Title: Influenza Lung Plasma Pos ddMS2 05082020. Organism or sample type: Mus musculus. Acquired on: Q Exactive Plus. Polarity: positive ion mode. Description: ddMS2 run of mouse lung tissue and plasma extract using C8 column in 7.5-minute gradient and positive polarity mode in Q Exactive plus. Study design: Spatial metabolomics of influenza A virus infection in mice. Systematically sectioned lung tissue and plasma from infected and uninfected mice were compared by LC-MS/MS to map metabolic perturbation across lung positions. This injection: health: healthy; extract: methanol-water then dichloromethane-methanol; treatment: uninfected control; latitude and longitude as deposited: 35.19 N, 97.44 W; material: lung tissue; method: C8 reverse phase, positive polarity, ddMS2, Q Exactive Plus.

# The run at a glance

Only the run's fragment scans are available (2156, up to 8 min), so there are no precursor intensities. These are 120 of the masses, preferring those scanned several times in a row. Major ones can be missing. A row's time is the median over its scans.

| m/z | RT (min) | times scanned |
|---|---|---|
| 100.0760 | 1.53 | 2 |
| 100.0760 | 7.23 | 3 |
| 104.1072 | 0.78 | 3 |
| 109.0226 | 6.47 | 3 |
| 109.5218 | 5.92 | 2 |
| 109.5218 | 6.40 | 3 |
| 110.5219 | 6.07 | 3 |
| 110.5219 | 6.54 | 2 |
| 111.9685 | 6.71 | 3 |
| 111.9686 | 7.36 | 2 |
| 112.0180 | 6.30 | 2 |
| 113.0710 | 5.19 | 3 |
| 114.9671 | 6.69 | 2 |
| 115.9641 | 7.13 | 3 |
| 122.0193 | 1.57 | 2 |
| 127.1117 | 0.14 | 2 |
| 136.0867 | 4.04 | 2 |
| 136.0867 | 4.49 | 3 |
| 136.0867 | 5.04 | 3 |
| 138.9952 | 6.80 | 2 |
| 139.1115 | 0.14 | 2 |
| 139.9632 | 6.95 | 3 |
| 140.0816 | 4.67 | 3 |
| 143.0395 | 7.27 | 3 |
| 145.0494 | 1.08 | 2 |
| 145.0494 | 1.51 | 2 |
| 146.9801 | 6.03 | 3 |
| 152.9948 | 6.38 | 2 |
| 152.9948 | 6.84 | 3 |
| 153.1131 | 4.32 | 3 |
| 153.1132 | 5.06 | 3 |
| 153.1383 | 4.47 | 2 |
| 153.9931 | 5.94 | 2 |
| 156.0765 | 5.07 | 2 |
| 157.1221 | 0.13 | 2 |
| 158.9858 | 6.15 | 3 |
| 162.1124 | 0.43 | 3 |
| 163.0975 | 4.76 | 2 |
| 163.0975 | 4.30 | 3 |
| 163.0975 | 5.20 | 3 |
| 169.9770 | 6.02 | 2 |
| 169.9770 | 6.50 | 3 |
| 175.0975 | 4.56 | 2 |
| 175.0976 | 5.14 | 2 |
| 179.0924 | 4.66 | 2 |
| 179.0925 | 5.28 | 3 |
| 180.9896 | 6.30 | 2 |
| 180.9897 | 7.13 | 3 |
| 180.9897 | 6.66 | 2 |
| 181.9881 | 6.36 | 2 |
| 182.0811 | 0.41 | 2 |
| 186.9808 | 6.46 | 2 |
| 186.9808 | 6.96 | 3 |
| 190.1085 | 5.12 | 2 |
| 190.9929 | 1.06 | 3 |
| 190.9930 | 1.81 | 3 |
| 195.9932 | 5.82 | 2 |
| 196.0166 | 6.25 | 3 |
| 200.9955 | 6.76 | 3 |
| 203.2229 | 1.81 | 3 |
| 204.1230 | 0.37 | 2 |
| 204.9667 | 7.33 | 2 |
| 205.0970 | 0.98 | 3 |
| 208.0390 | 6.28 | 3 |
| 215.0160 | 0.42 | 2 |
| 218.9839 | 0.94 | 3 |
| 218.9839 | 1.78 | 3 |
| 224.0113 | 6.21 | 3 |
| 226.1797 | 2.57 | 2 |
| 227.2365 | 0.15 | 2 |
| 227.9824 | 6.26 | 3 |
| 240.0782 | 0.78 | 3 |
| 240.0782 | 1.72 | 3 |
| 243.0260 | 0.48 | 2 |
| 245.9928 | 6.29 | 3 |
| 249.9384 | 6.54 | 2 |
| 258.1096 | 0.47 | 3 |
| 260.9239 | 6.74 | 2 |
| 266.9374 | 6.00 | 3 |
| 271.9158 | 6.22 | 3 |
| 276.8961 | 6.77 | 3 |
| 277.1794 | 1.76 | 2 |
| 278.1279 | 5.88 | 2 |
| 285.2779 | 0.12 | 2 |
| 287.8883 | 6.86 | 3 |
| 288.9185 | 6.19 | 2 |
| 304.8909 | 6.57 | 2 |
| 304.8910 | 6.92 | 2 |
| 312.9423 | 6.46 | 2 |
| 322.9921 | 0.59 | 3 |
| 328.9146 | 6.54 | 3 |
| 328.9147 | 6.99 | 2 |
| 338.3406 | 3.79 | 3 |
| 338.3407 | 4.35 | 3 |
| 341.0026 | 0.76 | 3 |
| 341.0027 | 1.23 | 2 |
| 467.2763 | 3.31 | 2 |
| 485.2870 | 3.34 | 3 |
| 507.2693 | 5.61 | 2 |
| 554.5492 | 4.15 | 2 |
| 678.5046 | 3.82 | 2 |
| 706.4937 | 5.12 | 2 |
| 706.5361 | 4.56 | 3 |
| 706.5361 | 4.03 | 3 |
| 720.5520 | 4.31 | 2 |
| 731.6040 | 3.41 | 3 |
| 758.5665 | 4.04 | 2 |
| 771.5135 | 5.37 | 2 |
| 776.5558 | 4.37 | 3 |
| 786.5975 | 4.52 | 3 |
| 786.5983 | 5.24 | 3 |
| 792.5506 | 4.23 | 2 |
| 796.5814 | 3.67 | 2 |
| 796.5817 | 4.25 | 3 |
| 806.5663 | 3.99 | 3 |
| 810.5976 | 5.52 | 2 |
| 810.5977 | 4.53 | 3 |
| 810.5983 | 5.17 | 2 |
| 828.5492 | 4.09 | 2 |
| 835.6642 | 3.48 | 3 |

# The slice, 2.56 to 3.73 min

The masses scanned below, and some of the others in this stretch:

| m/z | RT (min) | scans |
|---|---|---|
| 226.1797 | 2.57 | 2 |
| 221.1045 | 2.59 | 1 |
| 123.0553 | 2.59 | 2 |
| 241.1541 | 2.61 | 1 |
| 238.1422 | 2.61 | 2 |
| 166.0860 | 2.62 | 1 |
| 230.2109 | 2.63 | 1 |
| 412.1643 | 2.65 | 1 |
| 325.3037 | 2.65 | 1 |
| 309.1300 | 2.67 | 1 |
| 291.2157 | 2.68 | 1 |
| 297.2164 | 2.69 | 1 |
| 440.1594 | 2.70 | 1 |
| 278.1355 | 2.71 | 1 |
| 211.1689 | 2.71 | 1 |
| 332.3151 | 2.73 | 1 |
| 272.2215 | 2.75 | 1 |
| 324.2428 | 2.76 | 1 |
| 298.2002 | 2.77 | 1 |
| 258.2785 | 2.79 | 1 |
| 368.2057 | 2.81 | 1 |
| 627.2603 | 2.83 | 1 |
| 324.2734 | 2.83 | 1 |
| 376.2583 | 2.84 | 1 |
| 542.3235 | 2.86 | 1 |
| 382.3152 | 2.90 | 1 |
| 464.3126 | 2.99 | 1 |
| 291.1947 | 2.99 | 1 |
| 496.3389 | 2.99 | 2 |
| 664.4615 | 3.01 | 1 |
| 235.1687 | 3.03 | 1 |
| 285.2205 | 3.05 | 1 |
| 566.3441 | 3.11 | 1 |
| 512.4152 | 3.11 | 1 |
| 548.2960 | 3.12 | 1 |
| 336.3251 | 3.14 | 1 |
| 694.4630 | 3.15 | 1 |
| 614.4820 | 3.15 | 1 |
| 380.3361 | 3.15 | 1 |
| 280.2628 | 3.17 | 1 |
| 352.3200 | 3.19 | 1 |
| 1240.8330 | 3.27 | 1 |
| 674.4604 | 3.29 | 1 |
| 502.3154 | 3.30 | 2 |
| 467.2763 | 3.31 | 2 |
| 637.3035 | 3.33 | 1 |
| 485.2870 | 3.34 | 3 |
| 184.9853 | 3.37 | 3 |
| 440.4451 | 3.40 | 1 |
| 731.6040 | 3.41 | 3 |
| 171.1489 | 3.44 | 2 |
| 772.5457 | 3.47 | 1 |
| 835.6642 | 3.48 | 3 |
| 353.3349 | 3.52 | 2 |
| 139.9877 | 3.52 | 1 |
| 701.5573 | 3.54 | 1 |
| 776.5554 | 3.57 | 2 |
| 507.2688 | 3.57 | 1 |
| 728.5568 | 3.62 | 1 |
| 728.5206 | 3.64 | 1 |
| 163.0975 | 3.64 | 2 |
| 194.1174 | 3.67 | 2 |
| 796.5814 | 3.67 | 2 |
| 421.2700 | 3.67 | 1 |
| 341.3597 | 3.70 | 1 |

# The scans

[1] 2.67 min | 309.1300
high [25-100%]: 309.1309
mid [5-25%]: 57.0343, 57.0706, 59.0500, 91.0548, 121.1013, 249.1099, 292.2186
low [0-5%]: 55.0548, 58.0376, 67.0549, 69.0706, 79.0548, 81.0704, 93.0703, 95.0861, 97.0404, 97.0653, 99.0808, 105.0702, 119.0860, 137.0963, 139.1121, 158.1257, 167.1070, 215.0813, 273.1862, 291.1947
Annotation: Ion formula probably C14H22NaO6+. (p = 0.80).
Peak formulas, by exact mass:
- 309.1309 precursor
- 249.1099 C12H18NaO4+ (loss of C2H4O2)
- 167.1070 C10H15O2+
- 139.1121 C9H15O+
- 137.0963 C9H13O+
- 121.1013 C9H13+
- 119.0860 C9H11+
- 105.0702 C8H9+
- 99.0808 C6H11O+
- 97.0653 C6H9O+
- 95.0861 C7H11+
- 93.0703 C7H9+
- 91.0548 C7H7+
- 81.0704 C6H9+
- 79.0548 C6H7+
- 69.0706 C5H9+
- 67.0549 C5H7+
- 59.0500 C3H7O+
- 57.0706 C4H9+
- 57.0343 C3H5O+
- 55.0548 C4H7+
Structure candidates for C14H22O6 [M+Na]+, most likely first:
- COC(=O)C(=CCCCCCOC(C)=O)C(C)C(=O)O (in silico): 0.04
- COC(=O)C(C)C(=CCCCCCOC(C)=O)C(=O)O (in silico): 0.04
- CCCC(CC=C(C(=O)O)C(C)C(=O)OC)OC(C)=O (in silico): 0.03
- not listed: 0.89

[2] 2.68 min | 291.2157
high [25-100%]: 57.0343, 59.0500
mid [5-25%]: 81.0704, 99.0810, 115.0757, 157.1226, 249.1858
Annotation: Likely formula C15H30O5 ([M+H]+, ion C15H31O5+). (p = 0.83).
Peak formulas, by exact mass:
- 157.1226 C9H17O2+
- 115.0757 C6H11O2+
- 99.0810 C6H11O+
- 81.0704 C6H9+
- 59.0500 C3H7O+
- 57.0343 C3H5O+
Structure candidates for C15H30O5 [M+H]+, most likely first:
- C=CCOCC(C)OCC(C)OCC(C)OCC(C)O: 0.38
- 2-[2-[2-(2-prop-2-enoxypropoxy)propoxy]propoxy]propan-1-ol, C=CCOC(C)COC(C)COC(C)COC(C)CO: 0.23
- C=CCOCC(CC)(CO)COCC(CC)(CO)CO: 0.03
- not listed: 0.36

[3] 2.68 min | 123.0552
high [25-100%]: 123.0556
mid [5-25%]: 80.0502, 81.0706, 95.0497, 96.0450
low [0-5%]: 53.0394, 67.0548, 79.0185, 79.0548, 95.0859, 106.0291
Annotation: Tentatively Nicotinamide, NC(=O)c1cccnc1 or a related isomer (C6H6N2O, [M+H]+). (p = 0.67). Likely class: Pyridines and derivatives.
Peak formulas, by exact mass:
- 123.0556 precursor
- 106.0291 C6H4NO+ (loss of NH3)
- 96.0450 C5H6NO+ (loss of HCN)
- 80.0502 C5H6N+ (loss of HNCO)
- 79.0185 C5H3O+ (loss of CH4N2)
- 67.0548 C5H7+ (loss of CN2O)
- 53.0394 C4H5+ (loss of C2H2N2O)
Structure candidates for C6H6N2O [M+H]+, most likely first:
- Nicotinamide, NC(=O)c1cccnc1: 0.48
- not listed: 0.52

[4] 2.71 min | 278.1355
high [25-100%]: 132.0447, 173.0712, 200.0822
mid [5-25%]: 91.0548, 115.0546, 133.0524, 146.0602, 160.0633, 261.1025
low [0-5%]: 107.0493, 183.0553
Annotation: By mass alone: 91.0548 C7H7+. No confident formula. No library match.

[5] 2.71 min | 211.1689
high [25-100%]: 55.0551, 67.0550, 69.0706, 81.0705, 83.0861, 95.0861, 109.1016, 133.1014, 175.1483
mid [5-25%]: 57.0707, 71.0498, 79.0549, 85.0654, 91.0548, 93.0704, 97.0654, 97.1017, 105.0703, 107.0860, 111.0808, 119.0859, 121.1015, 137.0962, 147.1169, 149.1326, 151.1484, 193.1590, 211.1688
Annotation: Probably FA 13:1;O, C13H24O3, as [M+H-H2O]+. (p = 0.74).
Peak formulas, by exact mass:
- 211.1688 precursor
- 193.1590 C13H21O+ (loss of H2O)
- 175.1483 C13H19+ (loss of 2 H2O)
- 151.1484 C11H19+ (loss of C2H4O2)
- 149.1326 C11H17+ (loss of C2H6O2)
- 147.1169 C11H15+
- 137.0962 C9H13O+ (loss of C4H10O)
- 133.1014 C10H13+
- 121.1015 C9H13+ (loss of C4H10O2)
- 111.0808 C7H11O+
- 109.1016 C8H13+
- 107.0860 C8H11+
- 105.0703 C8H9+
- 97.1017 C7H13+
- 97.0654 C6H9O+
- 95.0861 C7H11+
- 93.0704 C7H9+
- 91.0548 C7H7+
- 85.0654 C5H9O+
- 83.0861 C6H11+
- 81.0705 C6H9+
- 79.0549 C6H7+
- 71.0498 C4H7O+
- 69.0706 C5H9+
- 67.0550 C5H7+
- 57.0707 C4H9+
- 55.0551 C4H7+

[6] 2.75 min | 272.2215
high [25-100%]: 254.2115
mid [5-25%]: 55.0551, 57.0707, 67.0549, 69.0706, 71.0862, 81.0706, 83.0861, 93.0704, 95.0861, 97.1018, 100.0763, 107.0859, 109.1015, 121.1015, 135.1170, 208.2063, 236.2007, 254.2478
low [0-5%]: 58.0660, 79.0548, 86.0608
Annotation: Tentatively Gly-C13:0, CCCCCCCCCCCCC(=O)NCC(=O)O or a related isomer (C15H29NO3, [M+H]+). (p = 0.54).
Peak formulas, by exact mass:
- 254.2115 C15H28NO2+ (loss of H2O)
- 208.2063 C14H26N+ (loss of CH2O2 + H2O)
- 135.1170 C10H15+
- 121.1015 C9H13+
- 109.1015 C8H13+
- 107.0859 C8H11+
- 100.0763 C5H10NO+
- 97.1018 C7H13+
- 95.0861 C7H11+
- 93.0704 C7H9+
- 86.0608 C4H8NO+
- 83.0861 C6H11+
- 81.0706 C6H9+
- 79.0548 C6H7+
- 71.0862 C5H11+
- 69.0706 C5H9+
- 67.0549 C5H7+
- 58.0660 C3H8N+
- 57.0707 C4H9+
- 55.0551 C4H7+

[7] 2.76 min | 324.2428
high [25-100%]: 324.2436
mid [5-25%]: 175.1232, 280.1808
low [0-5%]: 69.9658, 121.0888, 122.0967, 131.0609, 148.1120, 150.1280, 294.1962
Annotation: Likely 4-[4-(diethylamino)benzenecarboximidoyl]-N,N-diethylaniline, CCN(CC)c1ccc(C(=N)c2ccc(N(CC)CC)cc2)cc1 (C21H29N3, [M+H]+). (p = 0.72).
Peak formulas, by exact mass:
- 324.2436 precursor
- 280.1808 C18H22N3+ (loss of C3H8)
- 175.1232 C11H15N2+
- 150.1280 C10H16N+
- 148.1120 C10H14N+
- 131.0609 C8H7N2+
- 122.0967 C8H12N+
Structure candidates for C21H29N3 [M+H]+, most likely first:
- 4-[4-(diethylamino)benzenecarboximidoyl]-N,N-diethylaniline, CCN(CC)c1ccc(C(=N)c2ccc(N(CC)CC)cc2)cc1: 0.72
- 4-[[4-(diethylamino)phenyl]iminomethyl]-N,N-diethylaniline, CCN(CC)c1ccc(C=Nc2ccc(N(CC)CC)cc2)cc1: 0.03
- not listed: 0.25

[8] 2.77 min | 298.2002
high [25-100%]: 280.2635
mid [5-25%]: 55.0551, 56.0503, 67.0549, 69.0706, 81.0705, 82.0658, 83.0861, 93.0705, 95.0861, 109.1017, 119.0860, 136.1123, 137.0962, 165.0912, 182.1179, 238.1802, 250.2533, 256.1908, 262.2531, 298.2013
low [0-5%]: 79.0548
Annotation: Ion formula probably C16H28NO4+. A better scan would help confirm this. (p = 0.79).
Peak formulas, by exact mass:
- 298.2013 precursor
- 256.1908 C14H26NO3+ (loss of C2H2O)
- 238.1802 C14H24NO2+ (loss of C2H4O2)
- 182.1179 C10H16NO2+
- 165.0912 C10H13O2+
- 137.0962 C9H13O+
- 136.1123 C9H14N+
- 119.0860 C9H11+
- 109.1017 C8H13+
- 95.0861 C7H11+
- 93.0705 C7H9+
- 83.0861 C6H11+
- 82.0658 C5H8N+
- 81.0705 C6H9+
- 79.0548 C6H7+
- 69.0706 C5H9+
- 67.0549 C5H7+
- 56.0503 C3H6N+
- 55.0551 C4H7+

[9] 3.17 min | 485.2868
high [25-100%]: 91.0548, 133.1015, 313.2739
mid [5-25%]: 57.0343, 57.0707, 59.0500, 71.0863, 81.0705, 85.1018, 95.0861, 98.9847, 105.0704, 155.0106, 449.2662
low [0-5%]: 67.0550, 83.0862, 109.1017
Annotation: Tentatively the lipid LPG 16:0 (C22H45O9P, [M+H]+). (p = 0.57).
Peak formulas, by exact mass:
- 449.2662 C22H42O7P+ (loss of 2 H2O)
- 313.2739 C19H37O3+
- 155.0106 C3H8O5P+
- 133.1015 C10H13+
- 109.1017 C8H13+
- 105.0704 C8H9+
- 98.9847 H4O4P+
- 95.0861 C7H11+
- 91.0548 C7H7+
- 85.1018 C6H13+
- 83.0862 C6H11+
- 81.0705 C6H9+
- 71.0863 C5H11+
- 67.0550 C5H7+
- 59.0500 C3H7O+
- 57.0707 C4H9+
- 57.0343 C3H5O+

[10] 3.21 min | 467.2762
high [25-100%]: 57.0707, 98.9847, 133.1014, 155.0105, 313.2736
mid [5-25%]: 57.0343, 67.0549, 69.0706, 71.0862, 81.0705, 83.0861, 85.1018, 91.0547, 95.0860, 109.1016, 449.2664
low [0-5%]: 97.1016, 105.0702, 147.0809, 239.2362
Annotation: Comes out with scan 9, and together they fit one molecule, C22H45O9P, as [M+H]+ there and [M+H-H2O]+ here. That would make the ion C22H44O8P+.
Peak formulas, by exact mass:
- 449.2664 C22H42O7P+ (loss of H2O)
- 155.0105 C3H8O5P+
- 147.0809 C10H11O+
- 133.1014 C10H13+
- 109.1016 C8H13+
- 105.0702 C8H9+
- 98.9847 H4O4P+
- 97.1016 C7H13+
- 95.0860 C7H11+
- 91.0547 C7H7+
- 85.1018 C6H13+
- 83.0861 C6H11+
- 81.0705 C6H9+
- 71.0862 C5H11+
- 69.0706 C5H9+
- 67.0549 C5H7+
- 57.0707 C4H9+
- 57.0343 C3H5O+

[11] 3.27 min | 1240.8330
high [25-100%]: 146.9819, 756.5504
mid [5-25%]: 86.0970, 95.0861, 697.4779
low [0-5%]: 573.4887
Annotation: By mass alone: 95.0861 C7H11+, 86.0970 C5H12N+. No confident formula. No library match.

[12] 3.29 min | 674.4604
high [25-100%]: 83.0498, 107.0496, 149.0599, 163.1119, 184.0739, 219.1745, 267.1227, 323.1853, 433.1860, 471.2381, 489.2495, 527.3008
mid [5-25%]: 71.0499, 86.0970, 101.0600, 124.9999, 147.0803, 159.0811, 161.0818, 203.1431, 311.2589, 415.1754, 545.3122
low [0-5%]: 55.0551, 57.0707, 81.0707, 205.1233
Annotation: By mass alone: 161.0818 C7H13O4+, 107.0496 C7H7O+, 101.0600 C5H9O2+, 86.0970 C5H12N+, 83.0498 C5H7O+, 71.0499 C4H7O+. No confident formula. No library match.

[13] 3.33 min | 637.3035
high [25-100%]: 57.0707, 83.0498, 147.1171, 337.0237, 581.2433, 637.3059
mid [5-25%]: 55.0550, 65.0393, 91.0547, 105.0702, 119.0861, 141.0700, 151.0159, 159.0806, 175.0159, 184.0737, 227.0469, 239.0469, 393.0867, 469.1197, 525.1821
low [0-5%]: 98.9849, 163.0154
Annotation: Ion formula probably C33H51O8P2+. (p = 0.66).
Peak formulas, by exact mass:
- 637.3059 precursor
- 581.2433 C29H43O8P2+ (loss of C4H8)
- 525.1821 C25H35O8P2+
- 469.1197 C21H27O8P2+
- 393.0867 C15H23O8P2+
- 337.0237 C11H15O8P2+
- 239.0469 C11H12O4P+
- 227.0469 C10H12O4P+
- 175.0159 C6H8O4P+
- 163.0154 C5H8O4P+
- 159.0806 C11H11O+
- 151.0159 C4H8O4P+
- 147.1171 C11H15+
- 141.0700 C11H9+
- 119.0861 C9H11+
- 105.0702 C8H9+
- 98.9849 H4O4P+
- 91.0547 C7H7+
- 83.0498 C5H7O+
- 65.0393 C5H5+
- 57.0707 C4H9+
- 55.0550 C4H7+
Structure candidates for C33H50O8P2 [M+H]+, most likely first:
- CC(C)(C)c1ccc(OP2(=O)OCC3(CO2)COP(=O)(Oc2ccc(C(C)(C)C)cc2C(C)(C)C)OC3)c(C(C)(C)C)c1: 0.49
- not listed: 0.51

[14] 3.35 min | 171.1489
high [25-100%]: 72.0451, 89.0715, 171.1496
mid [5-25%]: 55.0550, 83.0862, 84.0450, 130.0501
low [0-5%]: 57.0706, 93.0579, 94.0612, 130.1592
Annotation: Tentatively 3-Cyclohexyl-1,1-dimethylurea, CN(C)C(=O)NC1CCCCC1 (C9H18N2O, [M+H]+). (p = 0.54).
Peak formulas, by exact mass:
- 171.1496 precursor
- 89.0715 C3H9N2O+ (loss of C6H10)
- 84.0450 C4H6NO+ (loss of C5H13N)
- 83.0862 C6H11+ (loss of C3H8N2O)
- 72.0451 C3H6NO+ (loss of C6H13N)
- 57.0706 C4H9+
- 55.0550 C4H7+
Structure candidates for C9H18N2O [M+H]+, most likely first:
- 3-Cyclohexyl-1,1-dimethylurea, CN(C)C(=O)NC1CCCCC1: 0.54
- not listed: 0.46

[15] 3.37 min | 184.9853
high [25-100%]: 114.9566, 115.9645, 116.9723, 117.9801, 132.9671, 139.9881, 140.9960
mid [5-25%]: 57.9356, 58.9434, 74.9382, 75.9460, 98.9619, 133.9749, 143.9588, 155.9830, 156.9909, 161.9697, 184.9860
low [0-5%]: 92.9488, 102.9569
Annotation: Likely inorganic or metal-containing ion. (p = 0.80)

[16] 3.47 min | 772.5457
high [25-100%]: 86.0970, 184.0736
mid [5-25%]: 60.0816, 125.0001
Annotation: Probably PC 34:3;O, C42H78NO9P, as [M+H]+. (p = 0.87).
Peak formulas, by exact mass:
- 184.0736 C5H15NO4P+
- 125.0001 C2H6O4P+
- 86.0970 C5H12N+
- 60.0816 C3H10N+

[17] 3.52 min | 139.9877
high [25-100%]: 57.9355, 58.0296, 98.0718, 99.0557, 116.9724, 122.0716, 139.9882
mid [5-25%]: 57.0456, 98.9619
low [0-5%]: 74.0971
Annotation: No confident formula. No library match.

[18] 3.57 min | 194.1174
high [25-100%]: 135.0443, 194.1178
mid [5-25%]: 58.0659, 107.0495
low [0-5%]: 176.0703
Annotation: Likely formula C11H16NO2 ([M]+, ion C11H16NO2+). (p = 0.87).
Peak formulas, by exact mass:
- 194.1178 precursor
- 135.0443 C8H7O2+ (loss of C3H9N)
- 107.0495 C7H7O+ (loss of C4H9NO)
- 58.0659 C3H8N+
Structure candidates for C11H16NO2 [M]+, most likely first:
- (4-carboxyphenyl)methyl-trimethylazanium, C[N+](C)(C)Cc1ccc(C(=O)O)cc1: 0.57
- (3-carboxyphenyl)methyl-trimethylazanium, C[N+](C)(C)Cc1cccc(C(=O)O)c1: 0.06
- not listed: 0.37

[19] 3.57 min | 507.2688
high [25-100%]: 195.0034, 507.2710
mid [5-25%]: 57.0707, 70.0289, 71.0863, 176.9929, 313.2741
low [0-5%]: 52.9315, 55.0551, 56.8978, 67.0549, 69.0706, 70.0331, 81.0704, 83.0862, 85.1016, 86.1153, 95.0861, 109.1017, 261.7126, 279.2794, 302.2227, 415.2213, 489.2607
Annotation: Probably LPG 16:0, C22H45O9P, as [M+Na]+. (p = 0.86).
Peak formulas, by exact mass:
- 507.2710 precursor
- 489.2607 C22H43NaO8P+ (loss of H2O)
- 313.2741 C19H37O3+
- 195.0034 C3H9NaO6P+
- 176.9929 C3H7NaO5P+
- 109.1017 C8H13+
- 95.0861 C7H11+
- 85.1016 C6H13+
- 83.0862 C6H11+
- 81.0704 C6H9+
- 71.0863 C5H11+
- 69.0706 C5H9+
- 67.0549 C5H7+
- 57.0707 C4H9+
- 55.0551 C4H7+

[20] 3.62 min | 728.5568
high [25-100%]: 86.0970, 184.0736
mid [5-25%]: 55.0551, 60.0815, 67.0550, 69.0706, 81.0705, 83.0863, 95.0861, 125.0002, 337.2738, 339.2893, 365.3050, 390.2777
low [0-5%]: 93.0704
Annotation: Ion formula probably C41H79NO7P+. (p = 0.84).
Peak formulas, by exact mass:
- 390.2777 C20H41NO4P+
- 365.3050 C23H41O3+
- 337.2738 C21H37O3+
- 184.0736 C5H15NO4P+
- 125.0002 C2H6O4P+
- 95.0861 C7H11+
- 93.0704 C7H9+
- 86.0970 C5H12N+
- 83.0863 C6H11+
- 81.0705 C6H9+
- 69.0706 C5H9+
- 67.0550 C5H7+
- 60.0815 C3H10N+
- 55.0551 C4H7+

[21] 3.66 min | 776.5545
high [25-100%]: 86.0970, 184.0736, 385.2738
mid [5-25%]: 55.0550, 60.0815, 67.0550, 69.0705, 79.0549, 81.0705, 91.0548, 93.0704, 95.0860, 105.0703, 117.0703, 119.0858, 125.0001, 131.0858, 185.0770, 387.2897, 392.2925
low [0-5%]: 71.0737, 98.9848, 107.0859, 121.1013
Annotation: Ion formula probably C45H79NO7P+. (p = 0.85). Likely class: Glycerophospholipids.
Peak formulas, by exact mass:
- 392.2925 C20H43NO4P+
- 387.2897 C25H39O3+
- 184.0736 C5H15NO4P+
- 131.0858 C10H11+
- 125.0001 C2H6O4P+
- 121.1013 C9H13+
- 119.0858 C9H11+
- 117.0703 C9H9+
- 107.0859 C8H11+
- 105.0703 C8H9+
- 98.9848 H4O4P+
- 95.0860 C7H11+
- 93.0704 C7H9+
- 91.0548 C7H7+
- 86.0970 C5H12N+
- 81.0705 C6H9+
- 79.0549 C6H7+
- 69.0705 C5H9+
- 67.0550 C5H7+
- 60.0815 C3H10N+
- 55.0550 C4H7+

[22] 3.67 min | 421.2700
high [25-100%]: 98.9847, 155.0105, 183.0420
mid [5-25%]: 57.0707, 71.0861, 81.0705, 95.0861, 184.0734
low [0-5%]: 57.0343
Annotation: Ion formula probably C21H42O6P+. (p = 0.58).
Peak formulas, by exact mass:
- 183.0420 C5H12O5P+
- 155.0105 C3H8O5P+
- 98.9847 H4O4P+
- 95.0861 C7H11+
- 81.0705 C6H9+
- 71.0861 C5H11+
- 57.0707 C4H9+
- 57.0343 C3H5O+

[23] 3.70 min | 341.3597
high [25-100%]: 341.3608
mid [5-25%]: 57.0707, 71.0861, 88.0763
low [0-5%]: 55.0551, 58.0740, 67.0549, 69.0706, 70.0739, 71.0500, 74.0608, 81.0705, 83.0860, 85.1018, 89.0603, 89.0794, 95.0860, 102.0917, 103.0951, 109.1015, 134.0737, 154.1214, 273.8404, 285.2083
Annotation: Likely formula C22H45NO ([M+H]+, ion C22H46NO+). What was isolated is the M+1 isotope of that ion. (p = 0.76)

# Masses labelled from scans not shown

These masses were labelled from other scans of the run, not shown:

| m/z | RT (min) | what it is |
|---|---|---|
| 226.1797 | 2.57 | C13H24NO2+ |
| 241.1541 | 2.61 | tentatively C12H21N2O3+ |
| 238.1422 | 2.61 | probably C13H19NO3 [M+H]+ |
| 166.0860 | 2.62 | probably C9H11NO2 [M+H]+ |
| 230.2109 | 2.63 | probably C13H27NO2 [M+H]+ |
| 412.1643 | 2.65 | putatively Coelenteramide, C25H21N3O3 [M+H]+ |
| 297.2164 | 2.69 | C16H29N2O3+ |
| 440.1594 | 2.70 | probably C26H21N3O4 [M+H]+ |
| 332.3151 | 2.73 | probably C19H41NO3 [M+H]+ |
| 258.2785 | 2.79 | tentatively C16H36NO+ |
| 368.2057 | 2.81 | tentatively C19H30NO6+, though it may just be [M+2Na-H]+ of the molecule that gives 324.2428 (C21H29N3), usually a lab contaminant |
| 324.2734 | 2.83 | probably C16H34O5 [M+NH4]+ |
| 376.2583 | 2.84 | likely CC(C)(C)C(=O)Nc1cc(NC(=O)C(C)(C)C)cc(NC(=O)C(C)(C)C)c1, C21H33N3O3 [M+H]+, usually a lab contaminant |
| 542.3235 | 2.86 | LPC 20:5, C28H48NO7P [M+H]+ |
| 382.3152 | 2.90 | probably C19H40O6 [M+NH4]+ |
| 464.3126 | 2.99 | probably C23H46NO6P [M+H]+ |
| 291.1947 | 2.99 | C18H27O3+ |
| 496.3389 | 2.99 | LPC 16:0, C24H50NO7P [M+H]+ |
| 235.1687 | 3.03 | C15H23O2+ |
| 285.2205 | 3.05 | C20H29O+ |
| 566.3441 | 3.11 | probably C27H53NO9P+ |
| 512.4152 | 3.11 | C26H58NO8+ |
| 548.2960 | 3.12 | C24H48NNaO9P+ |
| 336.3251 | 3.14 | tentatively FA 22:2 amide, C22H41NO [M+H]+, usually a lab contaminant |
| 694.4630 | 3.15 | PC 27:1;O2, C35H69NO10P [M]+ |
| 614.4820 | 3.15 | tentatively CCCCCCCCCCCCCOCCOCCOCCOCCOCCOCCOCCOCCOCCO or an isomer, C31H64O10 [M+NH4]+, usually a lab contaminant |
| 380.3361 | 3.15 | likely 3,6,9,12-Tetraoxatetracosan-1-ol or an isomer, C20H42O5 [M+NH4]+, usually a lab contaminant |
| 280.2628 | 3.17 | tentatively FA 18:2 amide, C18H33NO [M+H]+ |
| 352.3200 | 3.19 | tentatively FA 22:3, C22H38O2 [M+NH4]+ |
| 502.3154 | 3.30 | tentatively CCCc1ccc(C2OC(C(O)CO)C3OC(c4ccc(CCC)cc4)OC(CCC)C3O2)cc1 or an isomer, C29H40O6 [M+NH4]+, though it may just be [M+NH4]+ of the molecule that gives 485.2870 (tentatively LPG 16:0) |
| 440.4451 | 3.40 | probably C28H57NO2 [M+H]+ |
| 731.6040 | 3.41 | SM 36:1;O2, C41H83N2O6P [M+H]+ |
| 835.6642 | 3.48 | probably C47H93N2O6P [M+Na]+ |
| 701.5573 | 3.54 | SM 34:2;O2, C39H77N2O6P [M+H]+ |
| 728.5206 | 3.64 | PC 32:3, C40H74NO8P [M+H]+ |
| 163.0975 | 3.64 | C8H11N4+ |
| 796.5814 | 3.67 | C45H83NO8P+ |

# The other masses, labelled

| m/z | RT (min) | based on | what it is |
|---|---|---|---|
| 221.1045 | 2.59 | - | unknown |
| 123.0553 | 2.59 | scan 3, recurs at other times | tentatively Nicotinamide or an isomer, C6H6N2O [M+H]+ (perhaps background, or a peak's tail) |
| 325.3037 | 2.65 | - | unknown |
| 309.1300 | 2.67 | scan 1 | tentatively C14H22NaO6+ |
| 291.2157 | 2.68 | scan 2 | probably C15H30O5 [M+H]+ |
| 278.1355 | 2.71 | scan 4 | unknown |
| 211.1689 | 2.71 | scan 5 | likely FA 13:1;O, C13H24O3 [M+H-H2O]+ |
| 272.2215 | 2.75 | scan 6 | tentatively Gly-C13:0 or an isomer, C15H29NO3 [M+H]+ |
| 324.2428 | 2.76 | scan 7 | likely 4-[4-(diethylamino)benzenecarboximidoyl]-N,N-diethylaniline, C21H29N3 [M+H]+, usually a lab contaminant |
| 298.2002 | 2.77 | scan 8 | tentatively C16H28NO4+ |
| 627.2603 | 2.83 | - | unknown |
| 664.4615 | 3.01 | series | likely an ethoxylated polymer, in a series with steps of C2H4O |
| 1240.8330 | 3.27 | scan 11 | unknown |
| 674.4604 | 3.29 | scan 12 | unknown |
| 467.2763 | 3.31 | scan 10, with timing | probably [M+H-H2O]+ of the molecule that gives 485.2870 (tentatively LPG 16:0) |
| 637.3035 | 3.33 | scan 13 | tentatively C33H51O8P2+ |
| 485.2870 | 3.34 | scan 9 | tentatively LPG 16:0, C22H45O9P [M+H]+ |
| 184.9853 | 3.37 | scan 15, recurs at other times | probably an inorganic or metal-containing ion (perhaps background, or a peak's tail) |
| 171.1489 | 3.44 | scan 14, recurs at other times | tentatively 3-Cyclohexyl-1,1-dimethylurea, C9H18N2O [M+H]+ (perhaps background, or a peak's tail) |
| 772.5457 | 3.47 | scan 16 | likely PC 34:3;O, C42H78NO9P [M+H]+ |
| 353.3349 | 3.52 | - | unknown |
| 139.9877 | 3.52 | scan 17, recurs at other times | unknown (perhaps background, or a peak's tail) |
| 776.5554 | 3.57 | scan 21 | tentatively C45H79NO7P+ |
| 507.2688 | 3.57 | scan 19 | likely LPG 16:0, C22H45O9P [M+Na]+ |
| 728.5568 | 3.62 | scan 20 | tentatively C41H79NO7P+ |
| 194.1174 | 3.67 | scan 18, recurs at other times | probably C11H16NO2 [M]+ (perhaps background, or a peak's tail) |
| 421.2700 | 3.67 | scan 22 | tentatively C21H42O6P+ |
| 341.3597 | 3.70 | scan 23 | perhaps an isotope peak of C22H46NO+ |

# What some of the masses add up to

- At 3.34 min, 2 masses probably come from one molecule, tentatively LPG 16:0 (C22H45O9P): 485.2870 [M+H]+ and 467.2763 [M+H-H2O]+.